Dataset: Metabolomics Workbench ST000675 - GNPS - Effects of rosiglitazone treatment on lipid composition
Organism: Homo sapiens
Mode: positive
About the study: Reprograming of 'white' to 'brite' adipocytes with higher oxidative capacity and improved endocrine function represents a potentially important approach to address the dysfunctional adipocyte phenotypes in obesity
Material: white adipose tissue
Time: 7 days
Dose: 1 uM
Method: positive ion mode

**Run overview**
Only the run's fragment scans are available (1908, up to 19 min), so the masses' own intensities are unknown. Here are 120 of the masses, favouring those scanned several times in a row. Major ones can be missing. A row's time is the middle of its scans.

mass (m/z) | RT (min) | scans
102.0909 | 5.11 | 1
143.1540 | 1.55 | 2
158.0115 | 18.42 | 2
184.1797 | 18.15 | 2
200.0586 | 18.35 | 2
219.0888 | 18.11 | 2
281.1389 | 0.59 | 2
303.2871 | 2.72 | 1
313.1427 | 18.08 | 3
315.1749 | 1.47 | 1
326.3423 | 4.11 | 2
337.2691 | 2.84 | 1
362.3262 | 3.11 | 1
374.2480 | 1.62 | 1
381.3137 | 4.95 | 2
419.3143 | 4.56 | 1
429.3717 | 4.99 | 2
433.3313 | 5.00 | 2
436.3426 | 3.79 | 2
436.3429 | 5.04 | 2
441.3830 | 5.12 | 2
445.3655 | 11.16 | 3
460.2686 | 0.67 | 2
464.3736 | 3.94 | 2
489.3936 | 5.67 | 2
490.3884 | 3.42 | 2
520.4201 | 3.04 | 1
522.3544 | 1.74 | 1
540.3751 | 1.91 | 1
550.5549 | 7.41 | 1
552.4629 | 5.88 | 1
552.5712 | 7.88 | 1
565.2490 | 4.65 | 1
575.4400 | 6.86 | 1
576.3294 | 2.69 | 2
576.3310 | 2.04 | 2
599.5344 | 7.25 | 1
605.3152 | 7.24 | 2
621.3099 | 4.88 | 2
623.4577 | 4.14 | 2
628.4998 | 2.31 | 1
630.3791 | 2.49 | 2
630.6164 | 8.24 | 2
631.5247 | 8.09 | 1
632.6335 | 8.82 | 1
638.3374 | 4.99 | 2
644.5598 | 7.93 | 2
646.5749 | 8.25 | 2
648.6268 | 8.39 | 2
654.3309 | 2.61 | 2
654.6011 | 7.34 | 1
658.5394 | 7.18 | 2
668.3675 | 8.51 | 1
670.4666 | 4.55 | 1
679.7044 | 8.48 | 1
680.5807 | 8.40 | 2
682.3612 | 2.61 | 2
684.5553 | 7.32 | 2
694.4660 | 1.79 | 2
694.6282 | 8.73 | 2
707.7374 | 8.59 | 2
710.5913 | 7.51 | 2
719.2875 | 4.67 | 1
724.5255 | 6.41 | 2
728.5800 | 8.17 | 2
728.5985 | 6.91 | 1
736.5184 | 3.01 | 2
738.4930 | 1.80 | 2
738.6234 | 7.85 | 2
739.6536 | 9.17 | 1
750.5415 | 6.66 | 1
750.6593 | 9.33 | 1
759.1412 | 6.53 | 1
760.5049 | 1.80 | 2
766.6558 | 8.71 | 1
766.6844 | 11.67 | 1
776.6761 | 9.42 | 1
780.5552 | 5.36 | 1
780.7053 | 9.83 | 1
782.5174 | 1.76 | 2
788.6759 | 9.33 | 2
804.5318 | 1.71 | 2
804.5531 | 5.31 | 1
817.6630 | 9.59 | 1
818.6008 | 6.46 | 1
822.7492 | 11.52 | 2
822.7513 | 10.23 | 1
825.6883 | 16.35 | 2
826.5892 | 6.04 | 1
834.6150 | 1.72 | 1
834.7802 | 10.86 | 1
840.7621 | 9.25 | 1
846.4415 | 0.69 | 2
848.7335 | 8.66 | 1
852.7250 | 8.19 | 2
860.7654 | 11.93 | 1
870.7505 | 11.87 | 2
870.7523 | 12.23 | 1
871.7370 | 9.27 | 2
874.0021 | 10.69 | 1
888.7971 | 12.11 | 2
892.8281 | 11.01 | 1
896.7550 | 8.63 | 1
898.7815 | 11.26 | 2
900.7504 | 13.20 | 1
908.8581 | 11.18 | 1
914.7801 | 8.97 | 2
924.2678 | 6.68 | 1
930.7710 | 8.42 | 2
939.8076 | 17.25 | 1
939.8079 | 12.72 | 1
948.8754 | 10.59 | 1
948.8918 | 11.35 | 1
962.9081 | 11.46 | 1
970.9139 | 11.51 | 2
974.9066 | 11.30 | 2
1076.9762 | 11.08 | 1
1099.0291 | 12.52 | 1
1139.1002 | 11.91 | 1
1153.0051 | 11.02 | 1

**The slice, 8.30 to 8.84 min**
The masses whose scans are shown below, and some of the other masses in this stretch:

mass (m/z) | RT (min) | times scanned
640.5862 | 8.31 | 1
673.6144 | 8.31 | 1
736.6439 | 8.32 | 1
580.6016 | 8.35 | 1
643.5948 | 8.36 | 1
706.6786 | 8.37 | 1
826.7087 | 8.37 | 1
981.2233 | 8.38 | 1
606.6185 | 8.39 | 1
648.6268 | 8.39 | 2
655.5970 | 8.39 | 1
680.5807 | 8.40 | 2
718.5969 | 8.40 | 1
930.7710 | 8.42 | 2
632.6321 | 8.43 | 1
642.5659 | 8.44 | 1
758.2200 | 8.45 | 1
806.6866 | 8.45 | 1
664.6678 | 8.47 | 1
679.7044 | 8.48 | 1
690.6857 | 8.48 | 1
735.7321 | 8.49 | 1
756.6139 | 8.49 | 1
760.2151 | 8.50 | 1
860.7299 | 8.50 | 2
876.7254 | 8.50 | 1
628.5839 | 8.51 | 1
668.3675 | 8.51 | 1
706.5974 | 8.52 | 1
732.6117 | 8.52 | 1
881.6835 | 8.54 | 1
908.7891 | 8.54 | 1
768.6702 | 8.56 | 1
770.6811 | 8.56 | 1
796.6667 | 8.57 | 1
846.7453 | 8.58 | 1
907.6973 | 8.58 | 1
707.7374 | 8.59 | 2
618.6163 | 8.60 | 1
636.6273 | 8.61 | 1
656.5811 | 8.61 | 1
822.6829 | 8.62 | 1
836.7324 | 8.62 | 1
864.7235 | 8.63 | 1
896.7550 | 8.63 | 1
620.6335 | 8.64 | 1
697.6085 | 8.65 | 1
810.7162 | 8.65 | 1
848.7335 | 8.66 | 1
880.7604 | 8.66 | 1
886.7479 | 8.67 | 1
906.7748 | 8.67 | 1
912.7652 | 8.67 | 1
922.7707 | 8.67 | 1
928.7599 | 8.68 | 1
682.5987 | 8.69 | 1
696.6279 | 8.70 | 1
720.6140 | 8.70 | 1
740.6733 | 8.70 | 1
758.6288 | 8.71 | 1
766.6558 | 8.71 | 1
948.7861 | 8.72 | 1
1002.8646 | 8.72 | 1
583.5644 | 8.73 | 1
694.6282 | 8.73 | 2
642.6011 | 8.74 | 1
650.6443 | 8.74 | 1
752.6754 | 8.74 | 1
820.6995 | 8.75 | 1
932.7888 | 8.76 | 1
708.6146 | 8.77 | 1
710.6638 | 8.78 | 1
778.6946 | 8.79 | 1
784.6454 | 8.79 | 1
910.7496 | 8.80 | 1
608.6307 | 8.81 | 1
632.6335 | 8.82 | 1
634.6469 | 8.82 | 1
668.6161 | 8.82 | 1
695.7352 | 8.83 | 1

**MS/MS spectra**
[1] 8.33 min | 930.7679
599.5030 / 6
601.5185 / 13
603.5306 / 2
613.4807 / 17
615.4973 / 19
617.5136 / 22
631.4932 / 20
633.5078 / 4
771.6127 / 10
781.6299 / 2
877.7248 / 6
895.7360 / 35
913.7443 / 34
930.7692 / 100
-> Ion formula probably C57H104NO8+.
Peaks: 599.5030 = C39H67O4+; 601.5185 = C39H69O4+; 603.5306 = C39H71O4+; 613.4807 = C39H65O5+; 615.4973 = C39H67O5+; 617.5136 = C39H69O5+; 631.4932 = C39H67O6+; 633.5078 = C39H69O6+; 771.6127 = C48H83O7+ (loss of C9H21NO); 877.7248 = C57H97O6+ (loss of 2 H2O + NH3); 895.7360 = C57H99O7+ (loss of H2O + NH3); 913.7443 = C57H101O8+ (loss of NH3); 930.7692 = precursor

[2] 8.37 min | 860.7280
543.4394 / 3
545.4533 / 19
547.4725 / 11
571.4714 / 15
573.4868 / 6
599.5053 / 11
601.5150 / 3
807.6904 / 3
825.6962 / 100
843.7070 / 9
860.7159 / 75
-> Likely formula C53H94O7 ([M+NH4]+, ion C53H98NO7+). (p = 0.91). Class: Glycerolipids.
Peaks: 545.4533 = C35H61O4+; 547.4725 = C35H63O4+; 571.4714 = C37H63O4+; 573.4868 = C37H65O4+; 599.5053 = C39H67O4+; 825.6962 = C53H93O6+ (loss of H2O + NH3); 843.7070 = C53H95O7+ (loss of NH3)

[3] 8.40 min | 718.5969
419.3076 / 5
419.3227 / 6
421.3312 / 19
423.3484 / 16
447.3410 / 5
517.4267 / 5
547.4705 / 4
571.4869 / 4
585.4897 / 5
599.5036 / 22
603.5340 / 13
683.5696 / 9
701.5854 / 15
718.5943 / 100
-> The ion is best explained as C44H80NO6+.
Peaks: 421.3312 = C26H45O4+; 423.3484 = C26H47O4+; 517.4267 = C33H57O4+; 547.4705 = C35H63O4+ (loss of C9H17NO2); 571.4869 = C41H63O+; 585.4897 = C38H65O4+ (loss of C6H15NO2); 599.5036 = C39H67O4+ (loss of C5H13NO2); 603.5340 = C39H71O4+ (loss of C5H9NO2); 718.5943 = precursor

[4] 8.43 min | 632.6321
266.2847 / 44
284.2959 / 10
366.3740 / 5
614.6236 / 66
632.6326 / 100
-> Composition C42H82NO2+; not identified further. (p = 1.00).
Peaks: 266.2847 = C18H36N+; 284.2959 = C18H38NO+; 366.3740 = C24H48NO+; 614.6236 = C42H80NO+ (loss of H2O); 632.6326 = precursor

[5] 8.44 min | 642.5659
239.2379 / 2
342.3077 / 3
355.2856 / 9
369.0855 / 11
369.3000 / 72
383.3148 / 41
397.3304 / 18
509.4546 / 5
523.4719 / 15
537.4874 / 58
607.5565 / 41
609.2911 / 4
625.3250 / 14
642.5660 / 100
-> Composition C38H76NO6+; not identified further. (p = 1.00). Class: Glycerolipids.
Peaks: 355.2856 = C21H39O4+; 369.3000 = C22H41O4+; 383.3148 = C23H43O4+; 397.3304 = C24H45O4+; 509.4546 = C32H61O4+ (loss of C6H15NO2); 523.4719 = C33H63O4+ (loss of C5H13NO2); 537.4874 = C34H65O4+ (loss of C4H11NO2); 642.5660 = precursor

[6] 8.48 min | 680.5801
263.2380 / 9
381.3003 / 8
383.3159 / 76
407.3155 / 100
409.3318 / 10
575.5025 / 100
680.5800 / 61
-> Likely formula C41H74O6 ([M+NH4]+, ion C41H78NO6+). (p = 1.00). Class: Glycerolipids.
Peaks: 263.2380 = C18H31O+; 381.3003 = C23H41O4+; 383.3159 = C23H43O4+; 407.3155 = C25H43O4+; 409.3318 = C25H45O4+; 575.5025 = C37H67O4+ (loss of C4H11NO2); 680.5800 = precursor

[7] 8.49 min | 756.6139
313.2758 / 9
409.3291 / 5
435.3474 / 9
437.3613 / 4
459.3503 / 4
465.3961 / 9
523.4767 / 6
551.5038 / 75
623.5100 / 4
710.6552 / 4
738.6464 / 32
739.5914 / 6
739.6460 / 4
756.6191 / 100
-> Ion formula probably C47H82NO6+.
Peaks: 313.2758 = C19H37O3+; 409.3291 = C25H45O4+; 435.3474 = C27H47O4+; 437.3613 = C27H49O4+; 459.3503 = C29H47O4+; 465.3961 = C29H53O4+; 551.5038 = C35H67O4+; 623.5100 = C41H67O4+ (loss of C6H15NO2); 739.5914 = C47H79O6+ (loss of NH3); 756.6191 = precursor

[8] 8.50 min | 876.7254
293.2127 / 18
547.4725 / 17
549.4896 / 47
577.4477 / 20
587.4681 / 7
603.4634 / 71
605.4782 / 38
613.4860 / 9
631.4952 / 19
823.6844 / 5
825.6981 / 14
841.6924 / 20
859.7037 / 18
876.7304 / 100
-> Level 3: C53H94O8 | [M+NH4]+ | TG 50:4;O2 or isomer. (triacylglycerol).
Peaks: 293.2127 = C18H29O3+; 549.4896 = C35H65O4+; 603.4634 = C37H63O6+; 605.4782 = C37H65O6+; 631.4952 = C39H67O6+; 876.7304 = precursor

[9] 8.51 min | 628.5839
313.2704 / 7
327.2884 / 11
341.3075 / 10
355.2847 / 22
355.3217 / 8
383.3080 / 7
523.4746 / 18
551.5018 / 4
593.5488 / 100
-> Likely formula C38H74O5 ([M+NH4]+, ion C38H78NO5+). (p = 0.94). Class: Glycerolipids.
Peaks: 327.2884 = C20H39O3+; 341.3075 = C21H41O3+; 355.3217 = C22H43O3+; 551.5018 = C35H67O4+; 593.5488 = C38H73O4+ (loss of H2O + NH3)

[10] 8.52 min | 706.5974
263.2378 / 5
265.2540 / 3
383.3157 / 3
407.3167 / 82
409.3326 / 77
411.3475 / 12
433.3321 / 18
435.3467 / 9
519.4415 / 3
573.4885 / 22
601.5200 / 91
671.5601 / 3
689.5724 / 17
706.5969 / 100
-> [M+NH4]+ of TG 40:3, C43H76O6 (rule-based lipid annotation).
Peaks: 263.2378 = C18H31O+; 407.3167 = C25H43O4+; 409.3326 = C25H45O4+; 411.3475 = C25H47O4+; 433.3321 = C27H45O4+; 435.3467 = C27H47O4+; 573.4885 = C37H65O4+ (loss of C6H15NO2); 601.5200 = C39H69O4+ (loss of C4H11NO2); 689.5724 = C43H77O6+ (loss of NH3); 706.5969 = precursor

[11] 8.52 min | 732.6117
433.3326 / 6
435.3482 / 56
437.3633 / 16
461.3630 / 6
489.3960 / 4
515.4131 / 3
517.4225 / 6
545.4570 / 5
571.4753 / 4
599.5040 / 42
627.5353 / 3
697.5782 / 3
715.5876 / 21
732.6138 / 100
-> triacylglycerol; TG 42:4; C45H78O6; [M+NH4]+.
Peaks: 433.3326 = C27H45O4+; 435.3482 = C27H47O4+; 437.3633 = C27H49O4+; 461.3630 = C29H49O4+; 489.3960 = C31H53O4+; 515.4131 = C33H55O4+; 517.4225 = C33H57O4+; 545.4570 = C35H61O4+ (loss of C10H21NO2); 571.4753 = C37H63O4+ (loss of C8H19NO2); 599.5040 = C39H67O4+ (loss of C6H15NO2); 627.5353 = C41H71O4+ (loss of C4H11NO2); 697.5782 = C45H77O5+ (loss of H2O + NH3); 715.5876 = C45H79O6+ (loss of NH3); 732.6138 = precursor

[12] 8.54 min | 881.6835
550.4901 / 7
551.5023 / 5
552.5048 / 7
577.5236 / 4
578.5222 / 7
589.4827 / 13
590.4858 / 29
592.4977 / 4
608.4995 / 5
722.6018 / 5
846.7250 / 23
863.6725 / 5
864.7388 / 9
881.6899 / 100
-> Comes out with scan 8, and the two masses fit one molecule, C53H94O8, as [M+NH4]+ there and [M+Na]+ here. So this ion is probably C53H94NaO8+.
Peaks: 577.5236 = C37H69O4+; 863.6725 = C53H92NaO7+ (loss of H2O); 881.6899 = precursor

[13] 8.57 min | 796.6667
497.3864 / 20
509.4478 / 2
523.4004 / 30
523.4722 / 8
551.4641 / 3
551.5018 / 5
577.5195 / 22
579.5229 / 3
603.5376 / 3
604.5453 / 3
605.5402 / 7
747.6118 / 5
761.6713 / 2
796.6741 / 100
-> Likely formula C47H86O8 ([M+NH4]+, ion C47H90NO8+). (p = 0.90). Class: Glycerolipids.
Peaks: 497.3864 = C29H53O6+; 523.4004 = C31H55O6+; 523.4722 = C33H63O4+; 551.4641 = C34H63O5+; 551.5018 = C35H67O4+; 577.5195 = C37H69O4+; 603.5376 = C39H71O4+ (loss of C8H19NO4); 605.5402 = C35H73O7+ (loss of C12H17NO); 747.6118 = C46H83O7+; 796.6741 = precursor
Ranked candidates for C47H86O8 [M+NH4]+: 0.10 CCCCCCCCC=CCCCCCCCC(=O)OCC(COC(=O)CCCCCCCCCCCCCCC)OC(=O)CCCCCCCC(=O)OC (in silico); 0.08 CCCCCCCCC=CCCCCCCCC(=O)OC(COC(=O)CCCCCCCCCCCCCCC)COC(=O)CCCCCCCC(=O)OC (in silico); 0.82 none of these

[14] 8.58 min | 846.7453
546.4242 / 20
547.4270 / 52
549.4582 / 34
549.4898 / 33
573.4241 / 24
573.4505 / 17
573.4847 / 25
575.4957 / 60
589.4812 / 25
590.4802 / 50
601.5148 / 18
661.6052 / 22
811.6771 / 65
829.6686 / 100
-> Ion formula probably C53H100NO6+. (p = 0.58).
Peaks: 549.4898 = C35H65O4+; 573.4847 = C37H65O4+; 589.4812 = C37H65O5+; 590.4802 = C36H64NO5+

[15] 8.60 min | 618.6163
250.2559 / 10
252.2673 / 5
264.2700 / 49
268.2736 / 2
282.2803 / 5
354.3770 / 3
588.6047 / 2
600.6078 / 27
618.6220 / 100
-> Composition C41H80NO2+; not identified further. (p = 1.00). Class: Sphingolipids.
Peaks: 250.2559 = C17H32N+; 252.2673 = C17H34N+; 264.2700 = C18H34N+; 282.2803 = C18H36NO+; 354.3770 = C23H48NO+; 588.6047 = C40H78NO+ (loss of CH2O); 600.6078 = C41H78NO+ (loss of H2O); 618.6220 = precursor

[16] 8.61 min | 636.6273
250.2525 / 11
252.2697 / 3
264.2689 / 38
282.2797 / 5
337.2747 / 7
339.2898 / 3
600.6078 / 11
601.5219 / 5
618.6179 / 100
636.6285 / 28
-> ceramide; Cer 18:1;O2/23:0; C41H81NO3; [M+H]+.
Peaks: 250.2525 = C17H32N+; 264.2689 = C18H34N+; 282.2797 = C18H36NO+; 337.2747 = C21H37O3+; 600.6078 = C41H78NO+ (loss of 2 H2O); 618.6179 = C41H80NO2+ (loss of H2O); 636.6285 = precursor

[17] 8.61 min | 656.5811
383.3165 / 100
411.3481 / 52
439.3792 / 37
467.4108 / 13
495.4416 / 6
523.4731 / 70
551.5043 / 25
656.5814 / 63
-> Level 3: TG 36:0 | C39H74O6 | [M+NH4]+.
Peaks: 383.3165 = C23H43O4+; 411.3481 = C25H47O4+; 439.3792 = C27H51O4+; 467.4108 = C29H55O4+ (loss of C10H23NO2); 495.4416 = C31H59O4+ (loss of C8H19NO2); 523.4731 = C33H63O4+ (loss of C6H15NO2); 551.5043 = C35H67O4+ (loss of C4H11NO2); 656.5814 = precursor

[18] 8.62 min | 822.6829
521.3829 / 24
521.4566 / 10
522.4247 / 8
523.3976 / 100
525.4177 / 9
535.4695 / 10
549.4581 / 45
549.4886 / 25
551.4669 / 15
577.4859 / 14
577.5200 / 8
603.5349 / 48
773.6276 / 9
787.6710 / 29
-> Composition C49H92NO8+; not identified further. (p = 0.93). Class: Glycerolipids.
Peaks: 521.3829 = C31H53O6+; 521.4566 = C33H61O4+; 523.3976 = C31H55O6+; 525.4177 = C31H57O6+; 535.4695 = C34H63O4+; 549.4886 = C35H65O4+; 551.4669 = C34H63O5+; 577.4859 = C36H65O5+; 577.5200 = C37H69O4+; 603.5349 = C39H71O4+; 773.6276 = C48H85O7+

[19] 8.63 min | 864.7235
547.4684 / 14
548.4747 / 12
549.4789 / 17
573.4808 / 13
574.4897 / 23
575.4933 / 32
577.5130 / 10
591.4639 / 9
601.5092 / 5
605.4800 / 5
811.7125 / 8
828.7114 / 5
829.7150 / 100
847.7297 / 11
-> Composition C52H98NO8+; not identified further. (p = 0.90). Class: Glycerolipids. A better scan would help confirm this.
Peaks: 547.4684 = C35H63O4+; 574.4897 = C36H64NO4+; 575.4933 = C33H67O7+; 591.4639 = C36H63O6+; 601.5092 = C35H69O7+; 605.4800 = C37H65O6+; 828.7114 = C52H94NO6+ (loss of 2 H2O)

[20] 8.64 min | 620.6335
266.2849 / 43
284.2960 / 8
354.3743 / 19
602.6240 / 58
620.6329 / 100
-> Composition C41H82NO2+; not identified further. (p = 1.00). Class: Sphingolipids.
Peaks: 266.2849 = C18H36N+; 284.2960 = C18H38NO+; 354.3743 = C23H48NO+; 602.6240 = C41H80NO+ (loss of H2O); 620.6329 = precursor

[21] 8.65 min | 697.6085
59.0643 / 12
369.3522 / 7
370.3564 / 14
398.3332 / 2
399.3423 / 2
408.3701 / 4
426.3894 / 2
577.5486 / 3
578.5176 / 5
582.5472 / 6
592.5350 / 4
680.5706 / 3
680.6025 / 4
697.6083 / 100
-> No formula scored well. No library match.

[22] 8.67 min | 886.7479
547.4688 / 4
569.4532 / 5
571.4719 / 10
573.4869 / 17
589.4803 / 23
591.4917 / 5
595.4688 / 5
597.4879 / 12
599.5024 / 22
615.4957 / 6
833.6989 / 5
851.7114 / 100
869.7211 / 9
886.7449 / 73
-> Ion formula probably C55H100NO7+.
Peaks: 547.4688 = C35H63O4+; 569.4532 = C37H61O4+; 571.4719 = C37H63O4+; 573.4869 = C37H65O4+; 589.4803 = C37H65O5+; 597.4879 = C39H65O4+; 599.5024 = C39H67O4+; 615.4957 = C39H67O5+; 833.6989 = C55H93O5+ (loss of 2 H2O + NH3); 851.7114 = C55H95O6+ (loss of H2O + NH3); 869.7211 = C55H97O7+ (loss of NH3); 886.7449 = precursor

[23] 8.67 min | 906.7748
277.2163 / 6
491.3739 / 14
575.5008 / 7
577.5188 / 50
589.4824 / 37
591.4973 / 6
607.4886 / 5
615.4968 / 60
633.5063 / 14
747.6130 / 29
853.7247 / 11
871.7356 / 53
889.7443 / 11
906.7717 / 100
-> Tentative: TG 52:3;O2 (C55H100O8, [M+NH4]+). Sum composition; the individual chains are not resolved. Compound class: triacylglycerol.
Peaks: 277.2163 = C18H29O2+; 491.3739 = C30H51O5+; 575.5008 = C37H67O4+; 589.4824 = C37H65O5+; 747.6130 = C46H83O7+ (loss of C9H21NO); 906.7717 = precursor

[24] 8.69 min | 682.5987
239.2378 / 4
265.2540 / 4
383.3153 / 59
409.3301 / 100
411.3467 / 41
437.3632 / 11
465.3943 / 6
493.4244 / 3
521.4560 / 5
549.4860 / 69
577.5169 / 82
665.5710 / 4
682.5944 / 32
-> Level 3: TG 38:1 | C41H76O6 | [M+NH4]+. Only the total of carbons and double bonds is known.
Peaks: 265.2540 = C18H33O+; 383.3153 = C23H43O4+; 409.3301 = C25H45O4+; 411.3467 = C25H47O4+; 437.3632 = C27H49O4+; 465.3943 = C29H53O4+; 521.4560 = C33H61O4+ (loss of C8H19NO2); 549.4860 = C35H65O4+ (loss of C6H15NO2); 577.5169 = C37H69O4+ (loss of C4H11NO2); 682.5944 = precursor

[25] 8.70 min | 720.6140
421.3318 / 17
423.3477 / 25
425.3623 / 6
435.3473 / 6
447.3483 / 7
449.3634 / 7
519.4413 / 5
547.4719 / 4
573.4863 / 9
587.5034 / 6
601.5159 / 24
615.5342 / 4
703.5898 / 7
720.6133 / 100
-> Lipid: TG 41:3 (C44H78O6, [M+NH4]+). Only the total of carbons and double bonds is known.
Peaks: 421.3318 = C26H45O4+; 423.3477 = C26H47O4+; 425.3623 = C26H49O4+; 435.3473 = C27H47O4+; 447.3483 = C28H47O4+; 449.3634 = C28H49O4+; 519.4413 = C33H59O4+; 547.4719 = C35H63O4+ (loss of C9H19NO2); 573.4863 = C37H65O4+ (loss of C7H17NO2); 587.5034 = C38H67O4+ (loss of C6H15NO2); 601.5159 = C39H69O4+ (loss of C5H13NO2); 615.5342 = C40H71O4+ (loss of C4H11NO2); 703.5898 = C44H79O6+ (loss of NH3); 720.6133 = precursor

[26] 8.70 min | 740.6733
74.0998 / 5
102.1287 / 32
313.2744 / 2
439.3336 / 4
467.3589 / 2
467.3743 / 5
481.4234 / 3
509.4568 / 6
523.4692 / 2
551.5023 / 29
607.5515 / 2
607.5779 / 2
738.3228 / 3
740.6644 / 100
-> Formula candidates: C45H90NO6+, score 0.71. Assuming C45H90NO6+: assigned ions: 607.5779 C43H75O+, 551.5023 C35H67O4+, 523.4692 C33H63O4+, 509.4568 C32H61O4+, 481.4234 C30H57O4+, 313.2744 C19H37O3+. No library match.

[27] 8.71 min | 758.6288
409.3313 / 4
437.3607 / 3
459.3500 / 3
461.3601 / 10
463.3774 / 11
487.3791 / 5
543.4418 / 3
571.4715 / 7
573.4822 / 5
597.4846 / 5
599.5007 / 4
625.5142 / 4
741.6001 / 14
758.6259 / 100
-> Lipid: TG 44:5 (C47H80O6, [M+NH4]+).
Peaks: 409.3313 = C25H45O4+; 437.3607 = C27H49O4+; 459.3500 = C29H47O4+; 461.3601 = C29H49O4+; 463.3774 = C29H51O4+; 487.3791 = C31H51O4+; 543.4418 = C35H59O4+; 571.4715 = C37H63O4+ (loss of C10H21NO2); 597.4846 = C39H65O4+ (loss of C8H19NO2); 599.5007 = C39H67O4+ (loss of C8H17NO2); 741.6001 = C47H81O6+ (loss of NH3); 758.6259 = precursor

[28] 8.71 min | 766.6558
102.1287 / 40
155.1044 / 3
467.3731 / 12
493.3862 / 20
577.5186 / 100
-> Ion formula probably C46H88NO7+. (p = 0.85). Class: Glycerolipids. A better scan would help confirm this.
Peaks: 467.3731 = C28H51O5+; 493.3862 = C30H53O5+; 577.5186 = C37H69O4+ (loss of C9H19NO3)

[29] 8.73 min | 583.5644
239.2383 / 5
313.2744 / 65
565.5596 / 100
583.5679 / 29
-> Composition C37H75O4+; not identified further. (p = 1.00). Class: Glycerolipids.
Peaks: 239.2383 = C16H31O+; 313.2744 = C19H37O3+; 565.5596 = C37H73O3+ (loss of H2O); 583.5679 = precursor

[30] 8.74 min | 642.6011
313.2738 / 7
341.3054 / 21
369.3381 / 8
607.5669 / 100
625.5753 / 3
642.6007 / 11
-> Fragments are those of a diacylglycerol. Mass fits DG 36:0, C39H76O5, as [M+NH4]+.
Peaks: 313.2738 = C19H37O3+; 341.3054 = C21H41O3+; 369.3381 = C23H45O3+; 607.5669 = C39H75O4+ (loss of H2O + NH3); 642.6007 = precursor

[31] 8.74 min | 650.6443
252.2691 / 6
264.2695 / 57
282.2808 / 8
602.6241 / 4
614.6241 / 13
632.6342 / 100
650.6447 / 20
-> Lipid: Cer 18:1;O2/24:0 (C42H83NO3, [M+H]+).
Peaks: 252.2691 = C17H34N+; 264.2695 = C18H34N+; 282.2808 = C18H36NO+; 614.6241 = C42H80NO+ (loss of 2 H2O); 632.6342 = C42H82NO2+ (loss of H2O); 650.6447 = precursor

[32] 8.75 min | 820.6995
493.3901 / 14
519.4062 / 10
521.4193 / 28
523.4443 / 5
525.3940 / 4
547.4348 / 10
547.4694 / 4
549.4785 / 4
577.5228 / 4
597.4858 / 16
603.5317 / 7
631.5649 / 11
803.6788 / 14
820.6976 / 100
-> Ion formula probably C50H94NO7+.
Peaks: 493.3901 = C30H53O5+; 519.4062 = C32H55O5+; 521.4193 = C32H57O5+; 547.4348 = C34H59O5+; 547.4694 = C35H63O4+; 577.5228 = C37H69O4+; 603.5317 = C39H71O4+; 631.5649 = C41H75O4+ (loss of C9H19NO3); 803.6788 = C50H91O7+ (loss of NH3); 820.6976 = precursor

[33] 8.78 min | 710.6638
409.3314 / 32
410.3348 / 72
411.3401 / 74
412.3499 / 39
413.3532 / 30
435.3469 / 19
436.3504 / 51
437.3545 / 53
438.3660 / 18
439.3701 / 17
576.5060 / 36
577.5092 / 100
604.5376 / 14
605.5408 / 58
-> Ion formula probably C44H88NO5+. Much of the strong signal is not assigned to this ion.

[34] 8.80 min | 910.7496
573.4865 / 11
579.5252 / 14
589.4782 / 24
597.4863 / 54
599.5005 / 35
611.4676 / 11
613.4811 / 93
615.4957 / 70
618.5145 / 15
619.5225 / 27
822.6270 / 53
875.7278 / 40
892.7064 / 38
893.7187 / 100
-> Ion formula probably C55H101NNaO7+. This ion alone may not settle the call. (p = 0.86).
Peaks: 589.4782 = C35H66NaO5+; 611.4676 = C37H64NaO5+; 618.5145 = C38H68NO5+; 893.7187 = C55H98NaO7+ (loss of NH3)

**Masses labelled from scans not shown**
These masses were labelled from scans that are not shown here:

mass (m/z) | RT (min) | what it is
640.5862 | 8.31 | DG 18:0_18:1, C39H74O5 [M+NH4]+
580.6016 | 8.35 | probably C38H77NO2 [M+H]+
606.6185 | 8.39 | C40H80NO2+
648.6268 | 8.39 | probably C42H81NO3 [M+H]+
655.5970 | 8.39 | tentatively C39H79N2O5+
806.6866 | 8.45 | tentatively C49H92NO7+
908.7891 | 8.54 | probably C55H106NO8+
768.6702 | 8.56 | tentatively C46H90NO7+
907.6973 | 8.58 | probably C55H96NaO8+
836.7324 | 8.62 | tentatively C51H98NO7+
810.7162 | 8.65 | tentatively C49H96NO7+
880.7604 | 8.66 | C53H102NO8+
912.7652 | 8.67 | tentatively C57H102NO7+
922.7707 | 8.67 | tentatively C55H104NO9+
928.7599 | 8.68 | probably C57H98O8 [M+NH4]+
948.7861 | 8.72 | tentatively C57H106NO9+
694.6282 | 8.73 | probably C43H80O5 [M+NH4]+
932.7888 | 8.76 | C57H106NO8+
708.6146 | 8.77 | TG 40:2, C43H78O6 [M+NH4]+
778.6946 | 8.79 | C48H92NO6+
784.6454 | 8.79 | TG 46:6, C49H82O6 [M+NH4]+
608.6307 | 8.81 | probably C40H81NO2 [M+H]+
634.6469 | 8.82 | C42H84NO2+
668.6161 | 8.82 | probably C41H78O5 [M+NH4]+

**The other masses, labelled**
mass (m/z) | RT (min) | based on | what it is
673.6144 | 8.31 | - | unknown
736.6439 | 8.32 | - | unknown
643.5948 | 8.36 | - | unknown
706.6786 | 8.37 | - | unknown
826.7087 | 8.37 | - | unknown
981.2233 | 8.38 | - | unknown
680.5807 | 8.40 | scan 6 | probably C41H74O6 [M+NH4]+
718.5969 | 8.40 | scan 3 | C44H80NO6+
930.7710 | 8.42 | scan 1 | tentatively C57H104NO8+
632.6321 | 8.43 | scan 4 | C42H82NO2+
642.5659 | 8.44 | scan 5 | C38H76NO6+
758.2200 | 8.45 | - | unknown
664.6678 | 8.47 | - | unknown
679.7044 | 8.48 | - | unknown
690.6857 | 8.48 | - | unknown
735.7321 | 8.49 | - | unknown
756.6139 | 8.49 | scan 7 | tentatively C47H82NO6+
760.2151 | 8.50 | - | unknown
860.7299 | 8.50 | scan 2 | probably C53H94O7 [M+NH4]+
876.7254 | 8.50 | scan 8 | tentatively TG 50:4;O2 or an isomer, C53H94O8 [M+NH4]+
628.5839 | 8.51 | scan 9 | probably C38H74O5 [M+NH4]+
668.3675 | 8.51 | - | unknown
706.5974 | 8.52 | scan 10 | TG 40:3, C43H76O6 [M+NH4]+
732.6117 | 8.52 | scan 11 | TG 42:4, C45H78O6 [M+NH4]+
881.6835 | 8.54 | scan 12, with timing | probably [M+Na]+ of the molecule that gives 876.7254 (tentatively TG 50:4;O2 or an isomer)
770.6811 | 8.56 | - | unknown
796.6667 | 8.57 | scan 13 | probably C47H86O8 [M+NH4]+
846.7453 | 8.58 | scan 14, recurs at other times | tentatively C53H100NO6+ (perhaps background, or a peak's tail)
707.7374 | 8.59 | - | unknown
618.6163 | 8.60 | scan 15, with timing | probably [M+H-H2O]+ of the molecule that gives 636.6273 (Cer 18:1;O2/23:0)
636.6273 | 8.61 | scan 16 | Cer 18:1;O2/23:0, C41H81NO3 [M+H]+
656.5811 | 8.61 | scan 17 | TG 36:0, C39H74O6 [M+NH4]+
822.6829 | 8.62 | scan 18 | C49H92NO8+
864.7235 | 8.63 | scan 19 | probably C52H98NO8+
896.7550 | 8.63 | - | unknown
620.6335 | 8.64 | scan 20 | C41H82NO2+
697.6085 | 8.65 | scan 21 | unknown
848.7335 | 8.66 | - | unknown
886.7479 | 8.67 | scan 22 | tentatively C55H100NO7+
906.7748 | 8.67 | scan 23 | tentatively TG 52:3;O2 or an isomer, C55H100O8 [M+NH4]+
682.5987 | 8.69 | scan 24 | TG 38:1, C41H76O6 [M+NH4]+
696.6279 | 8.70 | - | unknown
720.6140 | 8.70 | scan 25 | TG 41:3, C44H78O6 [M+NH4]+
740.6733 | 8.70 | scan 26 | unknown
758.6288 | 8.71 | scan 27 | TG 44:5, C47H80O6 [M+NH4]+
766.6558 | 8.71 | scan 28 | tentatively C46H88NO7+
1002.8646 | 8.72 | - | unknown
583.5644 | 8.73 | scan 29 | C37H75O4+
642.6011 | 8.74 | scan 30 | DG 36:0, C39H76O5 [M+NH4]+
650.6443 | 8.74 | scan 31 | Cer 18:1;O2/24:0, C42H83NO3 [M+H]+
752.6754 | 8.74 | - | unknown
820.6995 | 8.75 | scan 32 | tentatively C50H94NO7+
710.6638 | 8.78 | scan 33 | tentatively C44H88NO5+ (the spectrum may be mixed)
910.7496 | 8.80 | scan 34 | tentatively C55H101NNaO7+
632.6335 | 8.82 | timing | probably [M+H-H2O]+ of the molecule that gives 650.6443 (Cer 18:1;O2/24:0)
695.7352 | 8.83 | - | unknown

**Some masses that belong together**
- At 8.50 min, 2 masses probably come from one molecule, tentatively TG 50:4;O2 or an isomer (C53H94O8): 876.7254 [M+NH4]+ and 881.6835 [M+Na]+.
- At 8.61 min, 2 masses probably come from one molecule, Cer 18:1;O2/23:0 (C41H81NO3): 636.6273 [M+H]+ and 618.6163 [M+H-H2O]+.
- At 8.74 min, 2 masses probably come from one molecule, Cer 18:1;O2/24:0 (C42H83NO3): 650.6443 [M+H]+ and 632.6335 [M+H-H2O]+.